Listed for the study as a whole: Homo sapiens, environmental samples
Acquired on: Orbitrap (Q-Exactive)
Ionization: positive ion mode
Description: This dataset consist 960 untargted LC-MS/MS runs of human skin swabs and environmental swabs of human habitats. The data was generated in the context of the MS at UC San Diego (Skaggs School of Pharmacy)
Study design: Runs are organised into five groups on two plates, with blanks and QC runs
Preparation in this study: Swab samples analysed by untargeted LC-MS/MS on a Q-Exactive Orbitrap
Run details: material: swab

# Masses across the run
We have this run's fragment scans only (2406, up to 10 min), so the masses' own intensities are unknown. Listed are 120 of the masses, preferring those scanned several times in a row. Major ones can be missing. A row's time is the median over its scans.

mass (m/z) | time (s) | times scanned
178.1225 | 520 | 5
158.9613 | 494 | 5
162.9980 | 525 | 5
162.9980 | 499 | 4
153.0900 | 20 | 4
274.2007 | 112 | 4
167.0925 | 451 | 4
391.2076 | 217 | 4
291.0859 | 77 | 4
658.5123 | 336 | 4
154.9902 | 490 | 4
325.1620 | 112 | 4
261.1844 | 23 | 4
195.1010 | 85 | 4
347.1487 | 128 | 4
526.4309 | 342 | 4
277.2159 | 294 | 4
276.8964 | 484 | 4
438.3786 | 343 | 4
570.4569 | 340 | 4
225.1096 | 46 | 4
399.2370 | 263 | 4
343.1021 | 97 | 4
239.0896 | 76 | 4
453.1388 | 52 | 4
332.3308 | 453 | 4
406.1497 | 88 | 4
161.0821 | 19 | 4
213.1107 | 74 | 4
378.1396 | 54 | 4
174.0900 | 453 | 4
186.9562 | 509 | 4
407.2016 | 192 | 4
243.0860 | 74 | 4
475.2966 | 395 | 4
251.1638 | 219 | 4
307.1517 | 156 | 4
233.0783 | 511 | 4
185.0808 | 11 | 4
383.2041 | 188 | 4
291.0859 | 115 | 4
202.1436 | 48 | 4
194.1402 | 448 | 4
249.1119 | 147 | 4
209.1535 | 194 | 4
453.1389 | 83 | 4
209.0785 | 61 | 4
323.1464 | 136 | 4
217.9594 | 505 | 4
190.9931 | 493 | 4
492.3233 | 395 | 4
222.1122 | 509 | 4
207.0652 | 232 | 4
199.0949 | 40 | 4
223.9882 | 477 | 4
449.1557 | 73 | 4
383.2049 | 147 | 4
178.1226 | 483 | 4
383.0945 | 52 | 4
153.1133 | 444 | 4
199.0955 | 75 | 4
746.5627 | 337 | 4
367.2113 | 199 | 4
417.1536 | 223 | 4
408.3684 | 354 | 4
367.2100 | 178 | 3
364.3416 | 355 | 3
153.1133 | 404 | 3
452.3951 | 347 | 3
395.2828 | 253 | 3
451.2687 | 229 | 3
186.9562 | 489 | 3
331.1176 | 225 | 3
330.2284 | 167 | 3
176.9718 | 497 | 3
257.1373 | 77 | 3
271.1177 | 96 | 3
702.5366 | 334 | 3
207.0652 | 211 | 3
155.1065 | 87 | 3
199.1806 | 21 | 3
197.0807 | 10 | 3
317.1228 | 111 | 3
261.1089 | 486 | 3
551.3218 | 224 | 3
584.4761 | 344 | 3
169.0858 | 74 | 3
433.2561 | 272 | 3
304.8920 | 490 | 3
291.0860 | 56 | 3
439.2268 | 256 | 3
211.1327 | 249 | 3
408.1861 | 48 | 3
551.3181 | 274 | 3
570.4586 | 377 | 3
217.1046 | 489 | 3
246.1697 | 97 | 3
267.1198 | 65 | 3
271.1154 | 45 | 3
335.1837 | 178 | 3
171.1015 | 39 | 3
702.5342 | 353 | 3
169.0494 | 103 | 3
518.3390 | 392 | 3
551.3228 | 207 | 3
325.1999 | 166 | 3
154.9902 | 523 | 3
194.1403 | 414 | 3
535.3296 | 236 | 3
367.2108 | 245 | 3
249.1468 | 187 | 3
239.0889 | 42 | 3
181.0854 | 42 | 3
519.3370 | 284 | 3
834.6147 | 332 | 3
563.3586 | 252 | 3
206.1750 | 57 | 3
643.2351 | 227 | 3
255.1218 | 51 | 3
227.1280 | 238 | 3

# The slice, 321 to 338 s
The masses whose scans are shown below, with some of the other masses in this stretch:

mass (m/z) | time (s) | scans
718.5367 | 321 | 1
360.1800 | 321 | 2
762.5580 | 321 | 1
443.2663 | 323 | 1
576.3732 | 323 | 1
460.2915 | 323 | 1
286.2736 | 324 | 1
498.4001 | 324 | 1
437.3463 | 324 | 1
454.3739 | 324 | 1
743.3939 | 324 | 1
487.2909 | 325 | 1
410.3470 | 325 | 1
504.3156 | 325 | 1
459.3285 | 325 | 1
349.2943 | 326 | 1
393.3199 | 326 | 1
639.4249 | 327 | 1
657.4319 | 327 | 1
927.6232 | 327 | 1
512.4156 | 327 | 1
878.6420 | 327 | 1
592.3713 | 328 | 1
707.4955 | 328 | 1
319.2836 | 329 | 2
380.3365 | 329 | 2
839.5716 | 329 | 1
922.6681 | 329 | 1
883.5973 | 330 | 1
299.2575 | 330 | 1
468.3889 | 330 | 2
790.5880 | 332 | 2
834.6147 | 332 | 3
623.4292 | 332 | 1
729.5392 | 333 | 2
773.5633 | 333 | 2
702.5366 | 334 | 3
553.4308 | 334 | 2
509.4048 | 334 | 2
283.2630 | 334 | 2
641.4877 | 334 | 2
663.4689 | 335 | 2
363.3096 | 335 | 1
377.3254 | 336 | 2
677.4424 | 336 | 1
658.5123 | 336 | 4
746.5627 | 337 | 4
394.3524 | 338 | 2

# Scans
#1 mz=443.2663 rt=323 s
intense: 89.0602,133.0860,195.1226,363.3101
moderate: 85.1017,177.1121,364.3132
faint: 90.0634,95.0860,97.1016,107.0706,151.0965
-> [M+H]+ of C20H42O8S; probably CCCCCCCCCCCCOCCOCCOCCOCCOS(=O)(=O)O or a near isomer. (p = 0.73). Class: Organic sulfuric acids and derivatives.
Peak assignments:
- 85.1017 C6H13+
- 89.0602 C4H9O2+
- 95.0860 C7H11+
- 97.1016 C7H13+
- 107.0706 C4H11O3+
- 151.0965 C6H15O4+
- 177.1121 C8H17O4+
- 195.1226 C8H19O5+
- 363.3101 C20H43O5+ loss of SO3

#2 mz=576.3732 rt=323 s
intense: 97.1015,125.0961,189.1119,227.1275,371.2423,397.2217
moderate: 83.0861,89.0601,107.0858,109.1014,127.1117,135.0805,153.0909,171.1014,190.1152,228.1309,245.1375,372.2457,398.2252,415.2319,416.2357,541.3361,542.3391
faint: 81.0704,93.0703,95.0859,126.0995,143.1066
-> Tentative composition C29H54NO10+.
Peak assignments:
- 81.0704 C6H9+
- 83.0861 C6H11+
- 89.0601 C4H9O2+
- 93.0703 C7H9+
- 95.0859 C7H11+
- 97.1015 C7H13+
- 107.0858 C8H11+
- 109.1014 C8H13+
- 127.1117 C8H15O+
- 143.1066 C8H15O2+
- 171.1014 C9H15O3+
- 189.1119 C9H17O4+
- 227.1275 C12H19O4+
- 245.1375 C12H21O5+
- 371.2423 C20H35O6+
- 415.2319 C21H35O8+
- 541.3361 C29H49O9+ loss of H2O + NH3

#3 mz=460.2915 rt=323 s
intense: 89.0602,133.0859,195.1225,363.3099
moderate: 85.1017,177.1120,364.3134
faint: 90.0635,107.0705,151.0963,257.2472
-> Elutes with scan 1, and together they fit one molecule, C20H42O8S, as [M+H]+ there and [M+NH4]+ here. [M+NH4]+ of C20H42O8S; probably CCCCCCCCCCCCOCCOCCOCCOCCOS(=O)(=O)O or a near isomer. (p = 0.75). Class: Organic sulfuric acids and derivatives.
Peak assignments:
- 85.1017 C6H13+
- 89.0602 C4H9O2+
- 107.0705 C4H11O3+
- 151.0963 C6H15O4+
- 177.1120 C8H17O4+
- 195.1225 C8H19O5+
- 257.2472 C16H33O2+
- 363.3099 C20H43O5+ loss of H3NO3S

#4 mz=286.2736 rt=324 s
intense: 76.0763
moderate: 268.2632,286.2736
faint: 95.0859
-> Tentatively N-(2-hydroxypropyl)tetradecanamide, CCCCCCCCCCCCCC(=O)NCC(C)O or a related isomer (C17H35NO2, [M+H]+). (p = 0.63). Class: Fatty Acyls.
Peak assignments:
- 76.0763 C3H10NO+
- 95.0859 C7H11+
- 268.2632 C17H34NO+ loss of H2O
- 286.2736 C17H36NO2+ precursor

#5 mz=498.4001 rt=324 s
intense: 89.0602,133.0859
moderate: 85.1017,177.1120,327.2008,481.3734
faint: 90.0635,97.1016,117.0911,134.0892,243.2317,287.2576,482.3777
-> Tentatively CCCCCCCCCCCOCCOCCOCCOCCOCCOCCOCCO or a related isomer (C25H52O8, [M+NH4]+). (p = 0.56). Class: Organooxygen compounds.
Peak assignments:
- 85.1017 C6H13+
- 89.0602 C4H9O2+
- 97.1016 C7H13+
- 117.0911 C6H13O2+
- 177.1120 C8H17O4+
- 243.2317 C15H31O2+
- 327.2008 C14H31O8+
- 481.3734 C25H53O8+ loss of NH3

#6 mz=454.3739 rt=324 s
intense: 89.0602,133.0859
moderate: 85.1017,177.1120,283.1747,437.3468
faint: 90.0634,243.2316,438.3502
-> Tentatively CCCCCCCCCCCOCCOCCOCCOCCOCCOCCO or a related isomer (C23H48O7, [M+NH4]+). (p = 0.66). Class: Organooxygen compounds.
Peak assignments:
- 85.1017 C6H13+
- 89.0602 C4H9O2+
- 177.1120 C8H17O4+
- 243.2316 C15H31O2+
- 283.1747 C12H27O7+
- 437.3468 C23H49O7+ loss of NH3

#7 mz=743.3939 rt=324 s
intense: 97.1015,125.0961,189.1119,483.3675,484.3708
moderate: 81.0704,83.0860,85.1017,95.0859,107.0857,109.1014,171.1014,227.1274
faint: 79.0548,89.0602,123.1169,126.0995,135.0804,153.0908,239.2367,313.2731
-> Tentatively the lipid PI 25:1;O2 (C34H63O15P, [M+H]+). A better scan would help confirm this. (p = 0.56).
Peak assignments:
- 79.0548 C6H7+
- 81.0704 C6H9+
- 83.0860 C6H11+
- 85.1017 C6H13+
- 89.0602 C4H9O2+
- 95.0859 C7H11+
- 97.1015 C7H13+
- 107.0857 C8H11+
- 109.1014 C8H13+
- 123.1169 C9H15+
- 171.1014 C9H15O3+
- 189.1119 C9H17O4+
- 227.1274 C12H19O4+
- 239.2367 C16H31O+
- 313.2731 C19H37O3+
- 483.3675 C28H51O6+

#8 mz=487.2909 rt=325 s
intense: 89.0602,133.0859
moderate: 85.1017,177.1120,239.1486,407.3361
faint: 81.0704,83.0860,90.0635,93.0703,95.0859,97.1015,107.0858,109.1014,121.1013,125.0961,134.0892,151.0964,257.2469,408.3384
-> Tentatively C12-alkyl-5-ethoxy-sulfate, CCCCCCCCCCCCOCCOCCOCCOCCOCCOS(=O)(=O)O or a related isomer (C22H46O9S, [M+H]+). (p = 0.60). Class: Organic sulfuric acids and derivatives.
Peak assignments:
- 81.0704 C6H9+
- 83.0860 C6H11+
- 85.1017 C6H13+
- 89.0602 C4H9O2+
- 93.0703 C7H9+
- 95.0859 C7H11+
- 97.1015 C7H13+
- 107.0858 C8H11+
- 109.1014 C8H13+
- 151.0964 C6H15O4+
- 177.1120 C8H17O4+
- 239.1486 C10H23O6+
- 257.2469 C16H33O2+
- 407.3361 C22H47O6+ loss of SO3

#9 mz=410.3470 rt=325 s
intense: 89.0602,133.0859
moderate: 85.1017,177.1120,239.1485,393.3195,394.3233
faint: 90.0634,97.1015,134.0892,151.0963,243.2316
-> Tentatively 2-[2-[2-[2-(2-undecoxyethoxy)ethoxy]ethoxy]ethoxy]ethanol, CCCCCCCCCCCOCCOCCOCCOCCOCCO or a related isomer (C21H44O6, [M+NH4]+). (p = 0.65). Class: Organooxygen compounds.
Peak assignments:
- 85.1017 C6H13+
- 97.1015 C7H13+
- 151.0963 C6H15O4+
- 239.1485 C10H23O6+
- 393.3195 C21H45O6+ loss of NH3

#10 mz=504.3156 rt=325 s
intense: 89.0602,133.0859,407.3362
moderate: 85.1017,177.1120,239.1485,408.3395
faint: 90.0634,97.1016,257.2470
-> Elutes with scan 8, and the two masses fit one molecule, C22H46O9S, as [M+H]+ there and [M+NH4]+ here. Going by this scan only: By mass alone: 89.0602 C4H9O2+, 85.1017 C6H13+. Possible markers: 89.0602 (polyethylene glycol unit). Formula: undetermined. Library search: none.

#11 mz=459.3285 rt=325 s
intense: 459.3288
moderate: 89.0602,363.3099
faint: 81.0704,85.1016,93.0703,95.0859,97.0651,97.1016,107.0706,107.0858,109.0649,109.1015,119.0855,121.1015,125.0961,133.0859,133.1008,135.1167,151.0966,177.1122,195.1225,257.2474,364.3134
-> Comes out with scan 6, and the two masses fit one molecule, C23H48O7, as [M+NH4]+ there and [M+Na]+ here. From this scan alone: By mass alone: 109.1015 C8H13+, 107.0858 C8H11+, 107.0706 C4H11O3+, 97.1016 C7H13+, 95.0859 C7H11+, 93.0703 C7H9+, 89.0602 C4H9O2+, 85.1016 C6H13+, 81.0704 C6H9+. Possible markers: 89.0602 (polyethylene glycol unit). Formula: undetermined. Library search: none.

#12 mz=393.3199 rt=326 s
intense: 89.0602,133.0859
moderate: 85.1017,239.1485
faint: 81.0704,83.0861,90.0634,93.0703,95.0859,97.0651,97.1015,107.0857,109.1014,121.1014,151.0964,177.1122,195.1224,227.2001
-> Elutes with scan 9, and the two masses fit one molecule, C21H44O6, as [M+NH4]+ there and [M+H]+ here. The ion is then C21H45O6+.
Ranked candidates for C21H44O6 [M+H]+:
- 2-[2-[2-[2-(2-undecoxyethoxy)ethoxy]ethoxy]ethoxy]ethanol, CCCCCCCCCCCOCCOCCOCCOCCOCCO (0.34)
- CCCCCCC(C)CCCOCCOCCOCCOCCOCCO (0.05)
- CCCCCCCC(C)CCOCCOCCOCCOCCOCCO (0.04)
- not listed (0.57)
Peak assignments:
- 81.0704 C6H9+
- 83.0861 C6H11+
- 85.1017 C6H13+
- 93.0703 C7H9+
- 95.0859 C7H11+
- 97.0651 C6H9O+
- 97.1015 C7H13+
- 107.0857 C8H11+
- 109.1014 C8H13+
- 151.0964 C6H15O4+
- 195.1224 C8H19O5+
- 239.1485 C10H23O6+

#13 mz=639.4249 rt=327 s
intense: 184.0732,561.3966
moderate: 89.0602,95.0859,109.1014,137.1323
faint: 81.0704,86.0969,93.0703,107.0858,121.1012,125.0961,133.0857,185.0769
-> By mass alone: 137.1323 C10H17+, 109.1014 C8H13+, 107.0858 C8H11+, 95.0859 C7H11+, 89.0602 C4H9O2+, 86.0969 C5H12N+, 81.0704 C6H9+. Formula: undetermined. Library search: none.

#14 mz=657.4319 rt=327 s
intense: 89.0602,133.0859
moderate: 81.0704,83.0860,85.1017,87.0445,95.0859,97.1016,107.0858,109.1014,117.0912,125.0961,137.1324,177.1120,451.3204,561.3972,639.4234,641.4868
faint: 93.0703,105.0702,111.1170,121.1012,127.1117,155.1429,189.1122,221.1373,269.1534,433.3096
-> By mass alone: 137.1324 C10H17+, 127.1117 C8H15O+, 117.0912 C6H13O2+, 111.1170 C8H15+, 109.1014 C8H13+, 107.0858 C8H11+, 105.0702 C8H9+, 97.1016 C7H13+, 95.0859 C7H11+, 93.0703 C7H9+, 89.0602 C4H9O2+, 87.0445 C4H7O2+, 85.1017 C6H13+, 83.0860 C6H11+, 81.0704 C6H9+. Possible markers: 89.0602 (polyethylene glycol unit). Ranked ion formulas (unconfirmed): C32H66O11P+ 0.49; C34H61N2O10+ 0.37; C37H62NaO8+ 0.13. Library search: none.

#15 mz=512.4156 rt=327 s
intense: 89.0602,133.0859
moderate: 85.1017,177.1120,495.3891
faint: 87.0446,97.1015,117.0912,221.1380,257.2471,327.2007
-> Tentatively Dodecylheptaglycol, CCCCCCCCCCCCOCCOCCOCCOCCOCCOCCOCCO or a related isomer (C26H54O8, [M+NH4]+). (p = 0.69). Class: Organooxygen compounds.
Peak assignments:
- 85.1017 C6H13+
- 87.0446 C4H7O2+
- 89.0602 C4H9O2+
- 97.1015 C7H13+
- 117.0912 C6H13O2+
- 177.1120 C8H17O4+
- 221.1380 C10H21O5+
- 257.2471 C16H33O2+
- 327.2007 C14H31O8+
- 495.3891 C26H55O8+ loss of NH3

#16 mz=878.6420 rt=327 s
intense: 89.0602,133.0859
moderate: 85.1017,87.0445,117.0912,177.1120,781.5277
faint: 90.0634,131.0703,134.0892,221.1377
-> Ion C43H92NO16+, likely [M+NH4]+ of C43H88O16; structure open. (p = 0.71).
Ranked candidates for C43H88O16 [M+NH4]+:
- CCCCCCCCCCCCCOCCOCCOCCOCCOCCOCCOCCOCCOCCOCCOCCOCCOCCOCCOCCO (0.36)
- CC(C)CCCCCCCCCCOCCOCCOCCOCCOCCOCCOCCOCCOCCOCCOCCOCCOCCOCCOCCO (0.07)
- not listed (0.57)
Peak assignments:
- 85.1017 C6H13+
- 87.0445 C4H7O2+
- 89.0602 C4H9O2+
- 117.0912 C6H13O2+
- 131.0703 C6H11O3+
- 177.1120 C8H17O4+
- 221.1377 C10H21O5+

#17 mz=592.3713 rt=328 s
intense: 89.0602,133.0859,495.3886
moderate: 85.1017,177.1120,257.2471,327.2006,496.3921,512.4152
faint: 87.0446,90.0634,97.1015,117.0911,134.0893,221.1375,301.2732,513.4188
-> Tentatively CCCCCCCCCCCCOCCOCCOCCOCCOCCOCCOCCOS(=O)(=O)O or a related isomer (C26H54O11S, [M+NH4]+). (p = 0.56). Class: Organic sulfuric acids and derivatives.
Peak assignments:
- 85.1017 C6H13+
- 87.0446 C4H7O2+
- 89.0602 C4H9O2+
- 97.1015 C7H13+
- 117.0911 C6H13O2+
- 177.1120 C8H17O4+
- 221.1375 C10H21O5+
- 257.2471 C16H33O2+
- 301.2732 C18H37O3+
- 327.2006 C14H31O8+
- 495.3886 C26H55O8+ loss of H3NO3S

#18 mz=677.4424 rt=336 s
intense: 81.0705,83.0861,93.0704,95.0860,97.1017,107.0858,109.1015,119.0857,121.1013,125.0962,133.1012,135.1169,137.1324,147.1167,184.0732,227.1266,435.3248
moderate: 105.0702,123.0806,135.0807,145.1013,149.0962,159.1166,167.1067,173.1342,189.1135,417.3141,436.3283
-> By mass alone: 159.1166 C12H15+, 147.1167 C11H15+, 145.1013 C11H13+, 137.1324 C10H17+, 135.1169 C10H15+, 119.0857 C9H11+, 109.1015 C8H13+, 107.0858 C8H11+, 105.0702 C8H9+, 97.1017 C7H13+, 95.0860 C7H11+, 93.0704 C7H9+, 83.0861 C6H11+, 81.0705 C6H9+. Ranked ion formulas (unconfirmed): C42H61O7+ 0.21. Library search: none.

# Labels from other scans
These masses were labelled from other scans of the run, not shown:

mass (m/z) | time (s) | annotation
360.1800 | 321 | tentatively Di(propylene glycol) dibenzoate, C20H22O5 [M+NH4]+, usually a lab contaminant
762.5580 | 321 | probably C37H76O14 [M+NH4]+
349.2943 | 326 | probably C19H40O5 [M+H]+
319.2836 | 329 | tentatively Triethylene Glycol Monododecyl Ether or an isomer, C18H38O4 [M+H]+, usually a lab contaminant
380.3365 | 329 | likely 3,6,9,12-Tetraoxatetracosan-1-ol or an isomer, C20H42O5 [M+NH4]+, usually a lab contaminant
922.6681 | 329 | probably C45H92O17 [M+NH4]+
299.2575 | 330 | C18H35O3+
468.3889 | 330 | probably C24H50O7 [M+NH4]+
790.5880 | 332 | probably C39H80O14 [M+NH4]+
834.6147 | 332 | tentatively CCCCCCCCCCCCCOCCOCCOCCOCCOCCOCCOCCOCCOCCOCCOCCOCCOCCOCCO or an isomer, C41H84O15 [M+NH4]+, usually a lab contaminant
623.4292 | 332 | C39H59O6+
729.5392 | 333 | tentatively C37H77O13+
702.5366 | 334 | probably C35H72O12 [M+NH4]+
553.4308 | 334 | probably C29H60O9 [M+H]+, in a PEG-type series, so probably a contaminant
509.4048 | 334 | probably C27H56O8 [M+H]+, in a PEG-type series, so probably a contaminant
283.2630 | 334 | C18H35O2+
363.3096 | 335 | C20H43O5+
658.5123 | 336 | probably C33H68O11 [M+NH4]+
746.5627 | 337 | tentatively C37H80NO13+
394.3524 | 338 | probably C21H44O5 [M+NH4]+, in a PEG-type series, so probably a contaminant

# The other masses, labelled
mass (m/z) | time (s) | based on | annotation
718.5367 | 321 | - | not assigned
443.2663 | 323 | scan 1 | likely CCCCCCCCCCCCOCCOCCOCCOCCOS(=O)(=O)O or an isomer, C20H42O8S [M+H]+, usually a lab contaminant
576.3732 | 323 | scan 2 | tentatively C29H54NO10+
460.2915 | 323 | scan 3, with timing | probably [M+NH4]+ of the molecule that gives 443.2663 (likely CCCCCCCCCCCCOCCOCCOCCOCCOS(=O)(=O)O or an isomer), usually a lab contaminant
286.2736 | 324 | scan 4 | tentatively N-(2-hydroxypropyl)tetradecanamide or an isomer, C17H35NO2 [M+H]+, usually a lab contaminant
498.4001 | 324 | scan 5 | tentatively CCCCCCCCCCCOCCOCCOCCOCCOCCOCCOCCO or an isomer, C25H52O8 [M+NH4]+, usually a lab contaminant
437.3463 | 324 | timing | probably [M+H]+ of the molecule that gives 454.3739 (tentatively CCCCCCCCCCCOCCOCCOCCOCCOCCOCCO or an isomer), usually a lab contaminant
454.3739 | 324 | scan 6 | tentatively CCCCCCCCCCCOCCOCCOCCOCCOCCOCCO or an isomer, C23H48O7 [M+NH4]+, usually a lab contaminant
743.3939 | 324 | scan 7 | tentatively PI 25:1;O2, C34H63O15P [M+H]+
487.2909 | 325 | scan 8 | tentatively C12-alkyl-5-ethoxy-sulfate or an isomer, C22H46O9S [M+H]+, usually a lab contaminant
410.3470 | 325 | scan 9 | tentatively 2-[2-[2-[2-(2-undecoxyethoxy)ethoxy]ethoxy]ethoxy]ethanol or an isomer, C21H44O6 [M+NH4]+, usually a lab contaminant
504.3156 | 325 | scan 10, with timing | probably [M+NH4]+ of the molecule that gives 487.2909 (tentatively C12-alkyl-5-ethoxy-sulfate or an isomer), usually a lab contaminant
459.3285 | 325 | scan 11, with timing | probably [M+Na]+ of the molecule that gives 454.3739 (tentatively CCCCCCCCCCCOCCOCCOCCOCCOCCOCCO or an isomer), usually a lab contaminant
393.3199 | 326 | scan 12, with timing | probably [M+H]+ of the molecule that gives 410.3470 (C21H44O6), usually a lab contaminant
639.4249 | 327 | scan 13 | not assigned
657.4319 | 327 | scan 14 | not assigned
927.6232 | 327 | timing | probably [M+Na]+ of the molecule that gives 922.6681 (C45H92O17)
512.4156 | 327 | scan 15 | tentatively Dodecylheptaglycol or an isomer, C26H54O8 [M+NH4]+, usually a lab contaminant
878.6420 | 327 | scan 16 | probably C43H88O16 [M+NH4]+
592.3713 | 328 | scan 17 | tentatively CCCCCCCCCCCCOCCOCCOCCOCCOCCOCCOCCOS(=O)(=O)O or an isomer, C26H54O11S [M+NH4]+, usually a lab contaminant
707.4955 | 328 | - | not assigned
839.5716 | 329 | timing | probably [M+Na]+ of the molecule that gives 834.6147 (C41H84O15), usually a lab contaminant
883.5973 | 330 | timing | probably [M+Na]+ of the molecule that gives 878.6420 (C43H88O16)
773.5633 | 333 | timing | probably [M+H]+ of the molecule that gives 790.5880 (C39H80O14)
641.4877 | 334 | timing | probably [M+H]+ of the molecule that gives 658.5123 (C33H68O11)
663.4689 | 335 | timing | probably [M+Na]+ of the molecule that gives 658.5123 (C33H68O11)
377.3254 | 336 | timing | probably [M+H]+ of the molecule that gives 394.3524 (C21H44O5), in a PEG-type series, so probably a contaminant
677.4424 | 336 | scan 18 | not assigned

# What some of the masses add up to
- At 323 s, 2 masses probably come from one molecule, likely CCCCCCCCCCCCOCCOCCOCCOCCOS(=O)(=O)O or an isomer (C20H42O8S), usually a lab contaminant: 443.2663 [M+H]+ and 460.2915 [M+NH4]+.
- At 324 s, 3 masses probably come from one molecule, tentatively CCCCCCCCCCCOCCOCCOCCOCCOCCOCCO or an isomer (C23H48O7), usually a lab contaminant: 454.3739 [M+NH4]+, 437.3463 [M+H]+ and 459.3285 [M+Na]+.
- At 325 s, 2 masses probably come from one molecule, tentatively C12-alkyl-5-ethoxy-sulfate or an isomer (C22H46O9S), usually a lab contaminant: 487.2909 [M+H]+ and 504.3156 [M+NH4]+.
- At 325 s, 2 masses probably come from one molecule, tentatively 2-[2-[2-[2-(2-undecoxyethoxy)ethoxy]ethoxy]ethoxy]ethanol or an isomer (C21H44O6), usually a lab contaminant: 410.3470 [M+NH4]+ and 393.3199 [M+H]+.
- At 327 s, 2 masses probably come from one molecule, C43H88O16: 878.6420 [M+NH4]+ and 883.5973 [M+Na]+.
- At 329 s, 2 masses probably come from one molecule, C45H92O17: 922.6681 [M+NH4]+ and 927.6232 [M+Na]+.
- At 332 s, 2 masses probably come from one molecule, C39H80O14: 790.5880 [M+NH4]+ and 773.5633 [M+H]+.
- At 332 s, 2 masses probably come from one molecule, tentatively CCCCCCCCCCCCCOCCOCCOCCOCCOCCOCCOCCOCCOCCOCCOCCOCCOCCOCCO or an isomer (C41H84O15), usually a lab contaminant: 834.6147 [M+NH4]+ and 839.5716 [M+Na]+.
- At 336 s, 3 masses probably come from one molecule, C33H68O11: 658.5123 [M+NH4]+, 641.4877 [M+H]+ and 663.4689 [M+Na]+.
- At 338 s, 2 masses probably come from one molecule, C21H44O5, in a PEG-type series, so probably a contaminant: 394.3524 [M+NH4]+ and 377.3254 [M+H]+.